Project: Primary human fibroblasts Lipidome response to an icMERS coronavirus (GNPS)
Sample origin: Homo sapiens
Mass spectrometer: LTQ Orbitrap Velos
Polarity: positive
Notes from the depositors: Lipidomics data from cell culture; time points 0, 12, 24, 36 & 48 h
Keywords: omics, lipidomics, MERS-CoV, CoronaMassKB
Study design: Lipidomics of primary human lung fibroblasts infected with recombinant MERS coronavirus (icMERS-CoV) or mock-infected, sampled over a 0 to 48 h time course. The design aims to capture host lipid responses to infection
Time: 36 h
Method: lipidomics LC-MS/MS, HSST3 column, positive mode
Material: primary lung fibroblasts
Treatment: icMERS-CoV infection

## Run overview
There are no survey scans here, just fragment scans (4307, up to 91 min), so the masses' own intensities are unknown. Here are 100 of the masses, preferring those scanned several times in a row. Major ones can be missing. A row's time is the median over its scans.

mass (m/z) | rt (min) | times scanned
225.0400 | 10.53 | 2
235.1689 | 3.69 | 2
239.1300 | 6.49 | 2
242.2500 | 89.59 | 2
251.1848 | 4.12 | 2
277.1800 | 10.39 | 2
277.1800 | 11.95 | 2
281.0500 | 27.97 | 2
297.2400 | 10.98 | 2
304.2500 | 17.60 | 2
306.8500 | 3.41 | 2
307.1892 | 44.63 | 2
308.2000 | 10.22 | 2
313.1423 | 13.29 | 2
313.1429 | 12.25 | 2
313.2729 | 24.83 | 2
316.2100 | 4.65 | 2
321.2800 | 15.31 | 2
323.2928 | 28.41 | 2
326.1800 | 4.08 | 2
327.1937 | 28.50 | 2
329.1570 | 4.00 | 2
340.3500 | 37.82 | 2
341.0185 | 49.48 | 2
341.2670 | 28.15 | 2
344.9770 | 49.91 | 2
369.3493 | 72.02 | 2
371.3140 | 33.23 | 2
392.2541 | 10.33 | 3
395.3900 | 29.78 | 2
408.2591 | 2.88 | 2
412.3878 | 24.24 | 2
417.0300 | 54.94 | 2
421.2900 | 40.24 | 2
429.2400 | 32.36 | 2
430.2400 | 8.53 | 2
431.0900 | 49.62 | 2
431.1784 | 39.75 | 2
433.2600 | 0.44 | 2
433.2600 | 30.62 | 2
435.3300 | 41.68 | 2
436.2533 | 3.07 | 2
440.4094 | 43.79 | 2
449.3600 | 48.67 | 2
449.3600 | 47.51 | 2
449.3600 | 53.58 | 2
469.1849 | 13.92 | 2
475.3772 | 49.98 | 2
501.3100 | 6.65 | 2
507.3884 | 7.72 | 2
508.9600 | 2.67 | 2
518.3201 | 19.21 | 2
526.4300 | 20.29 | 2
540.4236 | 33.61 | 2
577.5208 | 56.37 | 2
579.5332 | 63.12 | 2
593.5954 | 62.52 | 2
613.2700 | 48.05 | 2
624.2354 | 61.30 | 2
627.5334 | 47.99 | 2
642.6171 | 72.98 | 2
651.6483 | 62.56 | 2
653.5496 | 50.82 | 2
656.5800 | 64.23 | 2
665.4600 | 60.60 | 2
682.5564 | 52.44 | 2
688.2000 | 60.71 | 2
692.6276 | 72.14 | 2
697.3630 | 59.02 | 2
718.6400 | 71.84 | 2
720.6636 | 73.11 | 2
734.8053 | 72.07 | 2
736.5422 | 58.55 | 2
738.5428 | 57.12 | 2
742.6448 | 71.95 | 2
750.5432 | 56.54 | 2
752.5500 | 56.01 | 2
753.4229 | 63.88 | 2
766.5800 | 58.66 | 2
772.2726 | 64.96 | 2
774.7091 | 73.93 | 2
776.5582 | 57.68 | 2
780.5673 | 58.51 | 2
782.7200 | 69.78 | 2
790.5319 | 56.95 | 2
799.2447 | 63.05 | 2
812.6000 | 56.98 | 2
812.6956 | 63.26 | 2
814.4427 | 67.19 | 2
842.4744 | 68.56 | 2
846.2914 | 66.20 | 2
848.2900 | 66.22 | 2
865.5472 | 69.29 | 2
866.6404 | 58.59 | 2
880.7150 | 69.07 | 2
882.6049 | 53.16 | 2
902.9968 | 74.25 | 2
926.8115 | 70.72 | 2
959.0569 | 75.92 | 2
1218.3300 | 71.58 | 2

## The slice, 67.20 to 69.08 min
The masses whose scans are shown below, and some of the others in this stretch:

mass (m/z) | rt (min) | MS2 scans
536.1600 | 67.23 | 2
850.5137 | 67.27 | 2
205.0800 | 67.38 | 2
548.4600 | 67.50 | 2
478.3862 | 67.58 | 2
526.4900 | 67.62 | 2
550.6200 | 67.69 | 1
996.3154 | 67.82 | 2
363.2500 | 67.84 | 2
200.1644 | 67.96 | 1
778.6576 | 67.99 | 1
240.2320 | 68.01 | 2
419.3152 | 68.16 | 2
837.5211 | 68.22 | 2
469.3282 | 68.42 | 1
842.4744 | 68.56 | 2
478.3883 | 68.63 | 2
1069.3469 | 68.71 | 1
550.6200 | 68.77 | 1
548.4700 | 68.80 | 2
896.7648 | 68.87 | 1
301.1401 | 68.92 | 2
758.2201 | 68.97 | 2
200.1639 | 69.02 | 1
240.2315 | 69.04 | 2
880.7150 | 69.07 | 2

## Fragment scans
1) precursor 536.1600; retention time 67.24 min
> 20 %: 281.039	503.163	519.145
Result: Likely siloxane background ion. This scan alone may not settle the call. Estimated probability 0.93.

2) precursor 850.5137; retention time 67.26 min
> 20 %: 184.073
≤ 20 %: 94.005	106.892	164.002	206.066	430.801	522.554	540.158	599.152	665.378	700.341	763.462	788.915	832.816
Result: Tentative composition C46H77NO11P+. This scan alone may not settle the call. Estimated probability 0.57.
Peak assignments:
- 184.073 C5H15NO4P+
- 206.066 C7H12NO6+
- 540.158 C24H31NO11P+
- 665.378 C36H58O9P+ (loss of C10H19NO2)

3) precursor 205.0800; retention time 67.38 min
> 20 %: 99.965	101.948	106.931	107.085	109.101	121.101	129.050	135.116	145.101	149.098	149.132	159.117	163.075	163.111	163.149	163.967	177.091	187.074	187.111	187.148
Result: Small ions: 145.101 C11H13+. Formula: undetermined. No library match.

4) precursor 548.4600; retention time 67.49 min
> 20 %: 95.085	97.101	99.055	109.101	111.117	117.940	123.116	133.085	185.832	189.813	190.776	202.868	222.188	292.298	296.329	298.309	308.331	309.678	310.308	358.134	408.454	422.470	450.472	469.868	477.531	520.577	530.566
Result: Small ions: 123.116 C9H15+, 111.117 C8H15+, 109.101 C8H13+, 99.055 C4H7N2O+, 97.101 C7H13+, 95.085 C7H11+. Formula: undetermined. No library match.

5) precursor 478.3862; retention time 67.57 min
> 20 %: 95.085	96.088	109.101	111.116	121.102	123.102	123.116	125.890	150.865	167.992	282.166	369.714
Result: Ion formula C29H52NO4+; adduct and structure open. This scan alone may not settle the call.

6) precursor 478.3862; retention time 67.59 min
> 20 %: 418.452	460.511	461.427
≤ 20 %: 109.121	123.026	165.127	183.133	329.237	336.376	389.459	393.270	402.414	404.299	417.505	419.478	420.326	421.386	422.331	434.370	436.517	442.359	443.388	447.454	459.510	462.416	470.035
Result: Tentative composition C29H52NO4+. This scan alone may not settle the call. Some main peaks are unassigned, so the spectrum may be mixed.

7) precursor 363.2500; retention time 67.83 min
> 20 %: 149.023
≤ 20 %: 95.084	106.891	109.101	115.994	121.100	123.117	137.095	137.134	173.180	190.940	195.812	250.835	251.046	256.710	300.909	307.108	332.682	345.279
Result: Small ions: 123.117 C9H15+, 109.101 C8H13+. Tentative formulas, best first: C22H35O4+ 0.15. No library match.

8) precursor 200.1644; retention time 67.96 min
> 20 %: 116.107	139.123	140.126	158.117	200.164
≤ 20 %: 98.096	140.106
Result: Likely formula C11H21NO2 ([M+H]+, ion C11H22NO2+). Estimated probability 0.74.
Peak assignments:
- 98.096 C6H12N+ (loss of C5H10O2)
- 116.107 C6H14NO+ (loss of C5H8O)
- 140.106 C8H14NO+ (loss of C3H8O)
- 158.117 C8H16NO2+ (loss of C3H6)
- 200.164 precursor

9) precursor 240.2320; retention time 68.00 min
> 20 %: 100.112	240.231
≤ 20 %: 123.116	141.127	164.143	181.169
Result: Tentative composition C15H30NO+. Estimated probability 0.64.
Peak assignments:
- 100.112 C6H14N+ (loss of C9H16O)
- 123.116 C9H15+ (loss of C6H15NO)
- 141.127 C9H17O+ (loss of C6H13N)
- 240.231 precursor

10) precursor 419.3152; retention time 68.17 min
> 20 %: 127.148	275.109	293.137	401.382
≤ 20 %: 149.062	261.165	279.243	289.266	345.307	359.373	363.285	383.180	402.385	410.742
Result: Ion formula C26H43O4+; adduct and structure open. This scan alone may not settle the call. Some main peaks are unassigned, so the spectrum may be mixed.

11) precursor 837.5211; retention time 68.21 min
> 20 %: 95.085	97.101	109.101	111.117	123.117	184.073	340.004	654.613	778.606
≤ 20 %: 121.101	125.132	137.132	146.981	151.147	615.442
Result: Small ions: 137.132 C10H17+, 125.132 C9H17+, 123.117 C9H15+, 111.117 C8H15+, 109.101 C8H13+, 97.101 C7H13+, 95.085 C7H11+. Formula: undetermined. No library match.

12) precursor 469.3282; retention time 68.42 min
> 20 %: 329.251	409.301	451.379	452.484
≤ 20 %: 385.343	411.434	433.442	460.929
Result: Tentative composition C28H46NaO4+. This ion alone may not settle the call.

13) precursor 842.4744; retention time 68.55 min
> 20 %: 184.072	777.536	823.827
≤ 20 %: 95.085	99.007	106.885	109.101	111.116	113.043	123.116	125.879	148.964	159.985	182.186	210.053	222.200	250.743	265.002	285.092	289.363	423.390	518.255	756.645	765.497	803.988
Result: Small ions: 111.116 C8H15+, 109.101 C8H13+, 95.085 C7H11+. Formula: undetermined. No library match.

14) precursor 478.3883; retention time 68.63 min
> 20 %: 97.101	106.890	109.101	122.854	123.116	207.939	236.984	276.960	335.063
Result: Tentative composition C29H52NO4+.

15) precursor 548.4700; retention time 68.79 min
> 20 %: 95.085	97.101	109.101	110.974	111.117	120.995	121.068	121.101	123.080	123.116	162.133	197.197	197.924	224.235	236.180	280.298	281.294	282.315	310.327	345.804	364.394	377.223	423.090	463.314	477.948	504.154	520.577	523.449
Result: Small ions: 121.101 C9H13+, 111.117 C8H15+, 109.101 C8H13+, 97.101 C7H13+, 95.085 C7H11+. Formula: undetermined. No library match.

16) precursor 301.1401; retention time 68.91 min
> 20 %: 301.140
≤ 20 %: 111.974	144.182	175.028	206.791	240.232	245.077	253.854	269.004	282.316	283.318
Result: Tentative composition C16H22NaO4+. This ion alone may not settle the call.

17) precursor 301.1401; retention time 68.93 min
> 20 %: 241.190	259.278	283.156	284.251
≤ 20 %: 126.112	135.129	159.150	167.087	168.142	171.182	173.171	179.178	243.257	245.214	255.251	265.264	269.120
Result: Tentative composition C16H22NaO4+. This ion alone may not settle the call.

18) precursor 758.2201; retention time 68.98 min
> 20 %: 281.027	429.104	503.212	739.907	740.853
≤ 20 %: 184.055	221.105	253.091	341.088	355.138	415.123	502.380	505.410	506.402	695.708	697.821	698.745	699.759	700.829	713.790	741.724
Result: Likely siloxane background ion. This scan alone may not settle the call. Estimated probability 0.93.

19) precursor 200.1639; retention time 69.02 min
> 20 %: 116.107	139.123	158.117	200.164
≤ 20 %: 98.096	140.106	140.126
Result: Likely formula C11H21NO2 ([M+H]+, ion C11H22NO2+). Estimated probability 0.74.
Peak assignments:
- 98.096 C6H12N+ (loss of C5H10O2)
- 116.107 C6H14NO+ (loss of C5H8O)
- 140.106 C8H14NO+ (loss of C3H8O)
- 158.117 C8H16NO2+ (loss of C3H6)
- 200.164 precursor

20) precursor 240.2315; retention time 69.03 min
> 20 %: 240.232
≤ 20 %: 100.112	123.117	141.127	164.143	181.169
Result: Tentative composition C15H30NO+.

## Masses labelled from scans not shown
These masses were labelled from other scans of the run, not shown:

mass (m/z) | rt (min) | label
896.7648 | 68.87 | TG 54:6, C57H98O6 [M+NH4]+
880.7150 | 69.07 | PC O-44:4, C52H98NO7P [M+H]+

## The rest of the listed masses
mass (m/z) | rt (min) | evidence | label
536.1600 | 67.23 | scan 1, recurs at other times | probably a siloxane background ion (perhaps background, or a peak's tail)
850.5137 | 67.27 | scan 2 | tentatively C46H77NO11P+
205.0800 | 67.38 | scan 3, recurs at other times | unknown (perhaps background, or a peak's tail)
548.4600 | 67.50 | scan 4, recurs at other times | unknown (perhaps background, or a peak's tail)
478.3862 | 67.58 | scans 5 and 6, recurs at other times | probably C29H52NO4+ (perhaps background, or a peak's tail)
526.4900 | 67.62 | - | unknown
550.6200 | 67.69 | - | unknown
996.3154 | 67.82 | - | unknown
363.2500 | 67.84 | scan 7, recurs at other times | unknown (perhaps background, or a peak's tail)
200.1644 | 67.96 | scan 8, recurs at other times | probably C11H21NO2 [M+H]+ (perhaps background, or a peak's tail)
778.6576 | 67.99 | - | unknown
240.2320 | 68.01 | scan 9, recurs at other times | tentatively C15H30NO+ (perhaps background, or a peak's tail)
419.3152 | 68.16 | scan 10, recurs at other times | probably C26H43O4+ (the spectrum may be mixed) (perhaps background, or a peak's tail)
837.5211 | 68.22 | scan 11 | unknown
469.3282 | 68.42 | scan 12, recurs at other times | tentatively C28H46NaO4+ (perhaps background, or a peak's tail)
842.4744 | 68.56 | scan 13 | unknown
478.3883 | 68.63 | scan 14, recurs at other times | tentatively C29H52NO4+ (perhaps background, or a peak's tail)
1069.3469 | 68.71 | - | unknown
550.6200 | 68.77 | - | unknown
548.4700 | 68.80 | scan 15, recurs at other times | unknown (perhaps background, or a peak's tail)
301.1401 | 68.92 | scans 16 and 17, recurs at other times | tentatively C16H22NaO4+ (perhaps background, or a peak's tail)
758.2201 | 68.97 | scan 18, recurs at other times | probably a siloxane background ion (perhaps background, or a peak's tail)
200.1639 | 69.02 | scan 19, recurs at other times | probably C11H21NO2 [M+H]+ (perhaps background, or a peak's tail)
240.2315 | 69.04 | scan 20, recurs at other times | tentatively C15H30NO+ (perhaps background, or a peak's tail)